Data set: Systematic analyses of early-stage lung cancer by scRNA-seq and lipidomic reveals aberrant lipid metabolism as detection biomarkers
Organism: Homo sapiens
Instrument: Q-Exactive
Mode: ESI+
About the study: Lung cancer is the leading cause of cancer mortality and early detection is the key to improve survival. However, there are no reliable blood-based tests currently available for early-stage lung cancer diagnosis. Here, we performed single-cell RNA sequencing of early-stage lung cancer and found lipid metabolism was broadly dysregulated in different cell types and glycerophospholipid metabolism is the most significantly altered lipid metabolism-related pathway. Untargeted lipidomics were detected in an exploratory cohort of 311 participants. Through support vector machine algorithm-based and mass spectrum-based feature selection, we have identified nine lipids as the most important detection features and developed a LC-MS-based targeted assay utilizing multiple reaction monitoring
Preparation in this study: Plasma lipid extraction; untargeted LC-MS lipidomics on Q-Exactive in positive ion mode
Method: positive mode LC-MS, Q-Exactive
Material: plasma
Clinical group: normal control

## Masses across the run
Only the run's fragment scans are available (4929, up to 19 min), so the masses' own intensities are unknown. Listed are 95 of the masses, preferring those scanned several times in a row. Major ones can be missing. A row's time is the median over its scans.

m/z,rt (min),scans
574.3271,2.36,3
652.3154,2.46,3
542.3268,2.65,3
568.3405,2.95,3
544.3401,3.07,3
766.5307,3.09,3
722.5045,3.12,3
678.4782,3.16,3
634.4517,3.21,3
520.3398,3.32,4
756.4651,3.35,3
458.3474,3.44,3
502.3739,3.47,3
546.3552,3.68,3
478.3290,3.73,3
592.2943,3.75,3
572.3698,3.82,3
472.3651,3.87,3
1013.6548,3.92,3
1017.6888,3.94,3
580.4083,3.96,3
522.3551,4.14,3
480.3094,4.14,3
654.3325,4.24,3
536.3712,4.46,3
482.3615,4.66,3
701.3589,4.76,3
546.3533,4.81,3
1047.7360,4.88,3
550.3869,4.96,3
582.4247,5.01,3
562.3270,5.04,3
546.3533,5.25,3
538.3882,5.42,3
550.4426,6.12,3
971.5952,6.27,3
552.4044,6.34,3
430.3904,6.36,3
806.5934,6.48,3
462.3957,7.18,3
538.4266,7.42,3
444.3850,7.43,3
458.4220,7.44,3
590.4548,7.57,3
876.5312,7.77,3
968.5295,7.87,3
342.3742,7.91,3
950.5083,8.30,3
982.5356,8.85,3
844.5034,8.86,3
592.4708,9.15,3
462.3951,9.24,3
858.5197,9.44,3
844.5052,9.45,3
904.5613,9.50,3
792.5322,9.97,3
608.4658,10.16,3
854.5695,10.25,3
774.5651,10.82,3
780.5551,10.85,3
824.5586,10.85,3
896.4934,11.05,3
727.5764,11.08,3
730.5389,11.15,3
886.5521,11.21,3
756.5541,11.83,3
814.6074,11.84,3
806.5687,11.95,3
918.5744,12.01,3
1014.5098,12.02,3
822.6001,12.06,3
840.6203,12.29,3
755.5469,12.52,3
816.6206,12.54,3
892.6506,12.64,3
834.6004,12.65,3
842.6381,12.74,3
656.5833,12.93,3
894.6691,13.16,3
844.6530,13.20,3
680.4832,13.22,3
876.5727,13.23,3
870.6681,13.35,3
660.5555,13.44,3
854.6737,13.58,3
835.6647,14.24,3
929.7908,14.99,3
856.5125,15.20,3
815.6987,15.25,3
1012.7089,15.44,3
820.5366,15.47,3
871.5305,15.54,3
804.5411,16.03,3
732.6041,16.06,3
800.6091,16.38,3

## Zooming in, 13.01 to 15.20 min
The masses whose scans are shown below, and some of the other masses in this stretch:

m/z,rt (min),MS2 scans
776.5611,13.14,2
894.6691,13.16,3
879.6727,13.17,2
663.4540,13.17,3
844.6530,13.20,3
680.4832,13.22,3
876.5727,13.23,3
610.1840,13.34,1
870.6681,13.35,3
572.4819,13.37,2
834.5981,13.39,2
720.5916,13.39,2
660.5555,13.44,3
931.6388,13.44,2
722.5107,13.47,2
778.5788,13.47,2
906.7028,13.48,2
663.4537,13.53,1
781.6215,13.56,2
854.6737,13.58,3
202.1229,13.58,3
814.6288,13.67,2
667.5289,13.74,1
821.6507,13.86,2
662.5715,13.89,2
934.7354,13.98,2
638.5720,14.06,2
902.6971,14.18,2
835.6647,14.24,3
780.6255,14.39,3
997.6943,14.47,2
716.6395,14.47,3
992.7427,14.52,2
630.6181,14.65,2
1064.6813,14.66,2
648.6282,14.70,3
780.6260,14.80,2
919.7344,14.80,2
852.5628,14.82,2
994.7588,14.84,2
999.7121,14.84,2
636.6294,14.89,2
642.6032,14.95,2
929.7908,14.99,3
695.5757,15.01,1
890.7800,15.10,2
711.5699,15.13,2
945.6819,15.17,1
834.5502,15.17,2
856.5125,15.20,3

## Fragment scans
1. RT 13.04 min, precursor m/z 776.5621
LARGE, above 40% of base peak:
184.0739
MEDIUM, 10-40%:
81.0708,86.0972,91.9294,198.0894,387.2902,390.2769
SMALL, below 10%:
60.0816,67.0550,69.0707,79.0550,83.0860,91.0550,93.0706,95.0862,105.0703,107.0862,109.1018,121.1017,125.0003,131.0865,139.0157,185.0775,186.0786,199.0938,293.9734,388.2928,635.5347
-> Ion formula C45H79NO7P+; adduct and structure open.
Fragment ions: m/z 390.2769 C20H41NO4P+ | m/z 387.2902 C25H39O3+ | m/z 198.0894 C6H17NO4P+ | m/z 131.0865 C10H11+ | m/z 125.0003 C2H6O4P+ | m/z 93.0706 C7H9+ | m/z 91.0550 C7H7+ | m/z 86.0972 C5H12N+ | m/z 81.0708 C6H9+ | m/z 79.0550 C6H7+ | m/z 69.0707 C5H9+ | m/z 67.0550 C5H7+

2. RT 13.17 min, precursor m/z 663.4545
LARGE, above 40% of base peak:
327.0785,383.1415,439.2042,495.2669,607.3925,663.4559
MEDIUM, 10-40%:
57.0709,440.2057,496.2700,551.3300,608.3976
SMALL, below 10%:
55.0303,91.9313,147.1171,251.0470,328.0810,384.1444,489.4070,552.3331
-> Level 2: Tris(2,4-di-tert-butylphenyl)phosphate | C42H63O4P | [M+H]+ | CC(C)(C)c1ccc(OP(=O)(Oc2ccc(C(C)(C)C)cc2C(C)(C)C)Oc2ccc(C(C)(C)C)cc2C(C)(C)C)c(C(C)(C)C)c1.
Fragment ions: m/z 663.4559 C42H64O4P+ (precursor) | m/z 607.3925 C38H56O4P+ (loss of C4H8) | m/z 551.3300 C34H48O4P+ (loss of C8H16) | m/z 495.2669 C30H40O4P+ (loss of C12H24) | m/z 439.2042 C26H32O4P+ | m/z 383.1415 C22H24O4P+ | m/z 327.0785 C18H16O4P+

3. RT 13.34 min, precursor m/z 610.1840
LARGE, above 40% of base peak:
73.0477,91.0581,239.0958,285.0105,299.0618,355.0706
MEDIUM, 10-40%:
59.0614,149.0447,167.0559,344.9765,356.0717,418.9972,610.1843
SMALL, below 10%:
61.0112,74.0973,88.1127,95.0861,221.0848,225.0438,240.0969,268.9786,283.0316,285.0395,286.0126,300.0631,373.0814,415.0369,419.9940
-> Likely siloxane background ion.

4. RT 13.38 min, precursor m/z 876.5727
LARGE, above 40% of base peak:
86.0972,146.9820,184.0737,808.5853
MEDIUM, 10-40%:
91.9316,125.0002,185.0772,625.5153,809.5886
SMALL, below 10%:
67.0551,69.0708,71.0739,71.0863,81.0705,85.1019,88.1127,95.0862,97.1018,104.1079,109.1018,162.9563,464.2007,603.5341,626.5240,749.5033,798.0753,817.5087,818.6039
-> Low-mass fragments fit 95.0862 C7H11+, 88.1127 C5H14N+, 86.0972 C5H12N+, 81.0705 C6H9+, 67.0551 C5H7+.

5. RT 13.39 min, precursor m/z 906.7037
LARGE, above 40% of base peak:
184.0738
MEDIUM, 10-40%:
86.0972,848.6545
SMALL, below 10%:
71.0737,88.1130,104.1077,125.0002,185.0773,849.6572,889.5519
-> Tentative composition C53H97NO8P+.
Fragment ions: m/z 848.6545 C50H91NO7P+ (loss of C3H6O) | m/z 125.0002 C2H6O4P+ | m/z 86.0972 C5H12N+

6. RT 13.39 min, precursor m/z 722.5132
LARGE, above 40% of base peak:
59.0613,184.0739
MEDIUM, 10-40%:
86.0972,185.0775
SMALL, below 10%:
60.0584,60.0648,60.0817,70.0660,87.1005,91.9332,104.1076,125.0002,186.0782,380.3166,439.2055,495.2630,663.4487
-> Low-mass fragments fit 86.0972 C5H12N+, 59.0613 C2H7N2+.

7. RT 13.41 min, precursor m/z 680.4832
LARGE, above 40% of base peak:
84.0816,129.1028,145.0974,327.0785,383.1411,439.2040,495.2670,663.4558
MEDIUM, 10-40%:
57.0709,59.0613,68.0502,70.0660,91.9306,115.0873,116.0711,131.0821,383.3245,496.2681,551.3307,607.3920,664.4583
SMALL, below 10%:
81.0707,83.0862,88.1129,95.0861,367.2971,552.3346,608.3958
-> This mass peaks at the same time as that of scan 2, and the two masses fit one molecule, C42H63O4P, as [M+H]+ there and [M+NH4]+ here. That would make the ion C42H67NO4P+.
Fragment ions: m/z 663.4558 C42H64O4P+ (loss of NH3) | m/z 607.3920 C38H56O4P+ (loss of C4H11N) | m/z 551.3307 C34H48O4P+ (loss of C8H19N) | m/z 495.2670 C30H40O4P+ (loss of C12H27N) | m/z 439.2040 C26H32O4P+ | m/z 383.1411 C22H24O4P+ | m/z 367.2971 C19H44O4P+ | m/z 327.0785 C18H16O4P+ | m/z 95.0861 C7H11+ | m/z 83.0862 C6H11+ | m/z 81.0707 C6H9+ | m/z 57.0709 C4H9+

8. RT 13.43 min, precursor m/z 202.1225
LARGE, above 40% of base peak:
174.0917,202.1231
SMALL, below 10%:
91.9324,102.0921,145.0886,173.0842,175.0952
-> Tentatively 6-ethoxy-2,4-dimethylquinoline, CCOc1ccc2nc(C)cc(C)c2c1 (C13H15NO, [M+H]+).
Chance of each structure for C13H15NO [M+H]+: 0.66 6-ethoxy-2,4-dimethylquinoline, CCOc1ccc2nc(C)cc(C)c2c1 | 0.34 other
Fragment ions: m/z 202.1231 C13H16NO+ (precursor) | m/z 174.0917 C11H12NO+ (loss of C2H4)

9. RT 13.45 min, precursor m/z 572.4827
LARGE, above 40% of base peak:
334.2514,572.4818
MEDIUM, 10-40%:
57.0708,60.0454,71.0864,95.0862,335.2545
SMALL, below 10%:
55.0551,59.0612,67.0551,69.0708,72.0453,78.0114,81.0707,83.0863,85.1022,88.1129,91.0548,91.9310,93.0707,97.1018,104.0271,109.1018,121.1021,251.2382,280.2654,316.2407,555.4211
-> Low-mass fragments fit 95.0862 C7H11+, 91.0548 C7H7+, 85.1022 C6H13+, 83.0863 C6H11+, 81.0707 C6H9+, 71.0864 C5H11+, 69.0708 C5H9+, 67.0551 C5H7+, 60.0454 C2H6NO+, 57.0708 C4H9+.

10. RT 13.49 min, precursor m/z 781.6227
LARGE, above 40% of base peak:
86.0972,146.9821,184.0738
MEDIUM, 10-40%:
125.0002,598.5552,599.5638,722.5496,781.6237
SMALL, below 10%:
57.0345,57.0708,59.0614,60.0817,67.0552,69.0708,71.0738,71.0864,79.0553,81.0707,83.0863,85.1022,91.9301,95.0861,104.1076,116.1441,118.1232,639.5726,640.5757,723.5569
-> Tentative composition C43H87N2NaO6P+.
Fragment ions: m/z 781.6237 C43H87N2NaO6P+ (precursor) | m/z 722.5496 C40H78NNaO6P+ (loss of C3H9N) | m/z 118.1232 C6H16NO+ | m/z 104.1076 C5H14NO+ | m/z 95.0861 C7H11+ | m/z 86.0972 C5H12N+ | m/z 85.1022 C6H13+ | m/z 81.0707 C6H9+ | m/z 71.0864 C5H11+ | m/z 57.0708 C4H9+

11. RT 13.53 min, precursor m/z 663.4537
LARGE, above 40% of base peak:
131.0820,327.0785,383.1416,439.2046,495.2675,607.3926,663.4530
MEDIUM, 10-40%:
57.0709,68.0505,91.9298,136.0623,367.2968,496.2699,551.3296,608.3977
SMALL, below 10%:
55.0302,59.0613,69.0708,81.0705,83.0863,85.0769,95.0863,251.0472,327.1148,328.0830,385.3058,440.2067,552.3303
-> Losses from the precursor: C4H8 to 607.3926. Low-mass fragments fit 68.0505 C4H6N+, 57.0709 C4H9+.

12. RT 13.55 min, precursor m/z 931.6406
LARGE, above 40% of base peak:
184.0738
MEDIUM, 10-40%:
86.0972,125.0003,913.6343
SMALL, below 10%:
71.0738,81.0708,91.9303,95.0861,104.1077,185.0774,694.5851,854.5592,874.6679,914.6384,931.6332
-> Losses from the precursor: H2O to 913.6343. Low-mass fragments fit 104.1077 C5H14NO+, 86.0972 C5H12N+.

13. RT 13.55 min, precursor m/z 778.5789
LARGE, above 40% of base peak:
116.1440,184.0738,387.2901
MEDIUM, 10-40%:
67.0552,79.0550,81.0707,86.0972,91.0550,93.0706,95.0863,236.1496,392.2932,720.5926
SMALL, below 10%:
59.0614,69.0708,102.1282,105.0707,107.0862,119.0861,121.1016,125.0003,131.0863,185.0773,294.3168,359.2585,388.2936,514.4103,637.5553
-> Tentative composition C45H81NO7P+. A better scan would help confirm this.
Fragment ions: m/z 392.2932 C20H43NO4P+ | m/z 387.2901 C25H39O3+ | m/z 359.2585 C23H35O3+ | m/z 294.3168 C20H40N+ | m/z 131.0863 C10H11+ | m/z 125.0003 C2H6O4P+ | m/z 121.1016 C9H13+ | m/z 119.0861 C9H11+ | m/z 116.1440 C7H18N+ | m/z 107.0862 C8H11+ | m/z 105.0707 C8H9+ | m/z 102.1282 C6H16N+ | m/z 95.0863 C7H11+ | m/z 93.0706 C7H9+ | m/z 91.0550 C7H7+ | m/z 86.0972 C5H12N+ | m/z 81.0707 C6H9+ | m/z 79.0550 C6H7+ | m/z 69.0708 C5H9+ | m/z 67.0552 C5H7+

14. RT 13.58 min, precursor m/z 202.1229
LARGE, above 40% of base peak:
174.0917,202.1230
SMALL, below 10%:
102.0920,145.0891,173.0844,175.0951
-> Tentatively 6-ethoxy-2,4-dimethylquinoline, CCOc1ccc2nc(C)cc(C)c2c1 (C13H15NO, [M+H]+).
Chance of each structure for C13H15NO [M+H]+: 0.67 6-ethoxy-2,4-dimethylquinoline, CCOc1ccc2nc(C)cc(C)c2c1 | 0.33 other
Fragment ions: m/z 202.1230 C13H16NO+ (precursor) | m/z 174.0917 C11H12NO+ (loss of C2H4)

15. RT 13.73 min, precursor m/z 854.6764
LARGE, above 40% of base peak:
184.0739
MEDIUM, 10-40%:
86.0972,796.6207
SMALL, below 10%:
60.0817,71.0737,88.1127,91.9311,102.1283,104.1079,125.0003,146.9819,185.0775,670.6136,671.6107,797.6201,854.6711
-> Low-mass fragments fit 88.1127 C5H14N+, 86.0972 C5H12N+.

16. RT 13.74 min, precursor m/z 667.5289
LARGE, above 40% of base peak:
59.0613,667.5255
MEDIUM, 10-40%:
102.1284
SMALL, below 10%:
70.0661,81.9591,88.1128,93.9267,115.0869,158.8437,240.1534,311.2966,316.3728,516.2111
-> Ion formula C41H72NaO5+; adduct and structure open. Another ion of the same compound would help confirm this.

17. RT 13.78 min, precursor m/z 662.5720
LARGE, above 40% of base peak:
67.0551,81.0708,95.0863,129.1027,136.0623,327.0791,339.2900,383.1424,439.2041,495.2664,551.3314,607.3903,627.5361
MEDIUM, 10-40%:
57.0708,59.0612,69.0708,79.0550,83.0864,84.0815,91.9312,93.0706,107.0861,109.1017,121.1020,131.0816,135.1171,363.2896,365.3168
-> Ion formula C41H76NO5+; adduct and structure open.
Fragment ions: m/z 627.5361 C41H71O4+ (loss of H2O + NH3) | m/z 363.2896 C23H39O3+ | m/z 339.2900 C21H39O3+ | m/z 135.1171 C10H15+ | m/z 121.1020 C9H13+ | m/z 109.1017 C8H13+ | m/z 107.0861 C8H11+ | m/z 95.0863 C7H11+ | m/z 93.0706 C7H9+ | m/z 83.0864 C6H11+ | m/z 81.0708 C6H9+ | m/z 79.0550 C6H7+ | m/z 69.0708 C5H9+ | m/z 67.0551 C5H7+ | m/z 57.0708 C4H9+

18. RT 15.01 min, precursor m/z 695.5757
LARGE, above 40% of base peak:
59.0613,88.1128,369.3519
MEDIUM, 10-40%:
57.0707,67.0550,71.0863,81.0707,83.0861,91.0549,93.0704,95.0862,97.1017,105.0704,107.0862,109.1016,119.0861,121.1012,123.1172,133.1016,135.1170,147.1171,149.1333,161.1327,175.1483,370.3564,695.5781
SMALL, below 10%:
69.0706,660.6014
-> Tentative composition C47H76NaO2+.
Fragment ions: m/z 695.5781 C47H76NaO2+ (precursor) | m/z 161.1327 C12H17+ | m/z 149.1333 C11H17+ | m/z 147.1171 C11H15+ | m/z 135.1170 C10H15+ | m/z 133.1016 C10H13+ | m/z 123.1172 C9H15+ | m/z 121.1012 C9H13+ | m/z 119.0861 C9H11+ | m/z 109.1016 C8H13+ | m/z 107.0862 C8H11+ | m/z 105.0704 C8H9+ | m/z 97.1017 C7H13+ | m/z 95.0862 C7H11+ | m/z 93.0704 C7H9+ | m/z 91.0549 C7H7+ | m/z 83.0861 C6H11+ | m/z 81.0707 C6H9+ | m/z 71.0863 C5H11+ | m/z 69.0706 C5H9+ | m/z 67.0550 C5H7+ | m/z 57.0707 C4H9+

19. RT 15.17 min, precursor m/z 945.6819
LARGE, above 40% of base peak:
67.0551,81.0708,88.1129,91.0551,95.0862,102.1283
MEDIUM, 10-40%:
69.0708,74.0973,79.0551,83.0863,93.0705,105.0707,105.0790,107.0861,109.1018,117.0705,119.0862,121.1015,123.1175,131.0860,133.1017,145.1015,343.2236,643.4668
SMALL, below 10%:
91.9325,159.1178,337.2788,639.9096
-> Low-mass fragments fit 159.1178 C12H15+, 123.1175 C9H15+, 119.0862 C9H11+, 117.0705 C9H9+, 109.1018 C8H13+, 107.0861 C8H11+, 105.0707 C8H9+, 102.1283 C6H16N+, 95.0862 C7H11+, 93.0705 C7H9+, 91.0551 C7H7+, 88.1129 C5H14N+, 83.0863 C6H11+, 81.0708 C6H9+, 79.0551 C6H7+, 74.0973 C4H12N+, 69.0708 C5H9+, 67.0551 C5H7+.

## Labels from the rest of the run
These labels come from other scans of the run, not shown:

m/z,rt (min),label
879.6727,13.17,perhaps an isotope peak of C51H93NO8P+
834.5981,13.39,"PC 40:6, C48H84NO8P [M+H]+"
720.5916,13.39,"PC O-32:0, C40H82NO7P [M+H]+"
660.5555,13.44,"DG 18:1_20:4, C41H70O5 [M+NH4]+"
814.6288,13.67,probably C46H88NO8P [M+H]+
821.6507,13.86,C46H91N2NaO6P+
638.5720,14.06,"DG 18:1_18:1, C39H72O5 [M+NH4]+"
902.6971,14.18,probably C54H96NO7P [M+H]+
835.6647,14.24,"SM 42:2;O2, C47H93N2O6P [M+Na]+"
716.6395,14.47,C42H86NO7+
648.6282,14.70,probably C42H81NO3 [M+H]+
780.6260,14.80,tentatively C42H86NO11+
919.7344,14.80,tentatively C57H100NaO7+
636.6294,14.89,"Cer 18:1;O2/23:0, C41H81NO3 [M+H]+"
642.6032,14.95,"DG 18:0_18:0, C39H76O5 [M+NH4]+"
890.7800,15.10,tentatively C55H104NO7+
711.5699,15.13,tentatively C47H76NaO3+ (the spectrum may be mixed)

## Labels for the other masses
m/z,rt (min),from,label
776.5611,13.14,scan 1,C45H79NO7P+
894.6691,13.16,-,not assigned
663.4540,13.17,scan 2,"putatively Tris(2,4-di-tert-butylphenyl)phosphate, C42H63O4P [M+H]+, usually a lab contaminant"
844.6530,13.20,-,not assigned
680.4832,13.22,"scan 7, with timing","probably [M+NH4]+ of the molecule that gives 663.4540 (putatively Tris(2,4-di-tert-butylphenyl)phosphate), usually a lab contaminant"
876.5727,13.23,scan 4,not assigned
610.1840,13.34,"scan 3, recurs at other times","probably a siloxane background ion (perhaps background, or a peak's tail)"
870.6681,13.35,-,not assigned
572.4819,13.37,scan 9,not assigned
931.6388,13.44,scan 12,not assigned
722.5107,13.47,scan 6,not assigned
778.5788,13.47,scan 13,tentatively C45H81NO7P+
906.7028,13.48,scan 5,tentatively C53H97NO8P+
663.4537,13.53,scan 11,not assigned
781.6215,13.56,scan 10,tentatively C43H87N2NaO6P+
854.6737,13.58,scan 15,not assigned
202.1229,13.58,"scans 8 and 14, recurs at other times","tentatively 6-ethoxy-2,4-dimethylquinoline, C13H15NO [M+H]+ (perhaps background, or a peak's tail)"
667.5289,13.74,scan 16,probably C41H72NaO5+
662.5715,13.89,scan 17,C41H76NO5+
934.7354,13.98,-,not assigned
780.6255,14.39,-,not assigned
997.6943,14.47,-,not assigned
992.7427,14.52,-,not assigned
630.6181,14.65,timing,probably [M+H-H2O]+ of the molecule that gives 648.6282 (C42H81NO3)
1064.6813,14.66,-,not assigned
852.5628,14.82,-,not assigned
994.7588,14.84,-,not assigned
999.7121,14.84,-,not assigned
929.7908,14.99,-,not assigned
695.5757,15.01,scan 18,tentatively C47H76NaO2+
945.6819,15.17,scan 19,not assigned
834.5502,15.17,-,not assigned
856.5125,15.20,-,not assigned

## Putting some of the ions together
- At 13.17 min, 2 masses probably come from one molecule, putatively Tris(2,4-di-tert-butylphenyl)phosphate (C42H63O4P), usually a lab contaminant: 663.4540 [M+H]+ and 680.4832 [M+NH4]+.
- At 14.70 min, 2 masses probably come from one molecule, C42H81NO3: 648.6282 [M+H]+ and 630.6181 [M+H-H2O]+.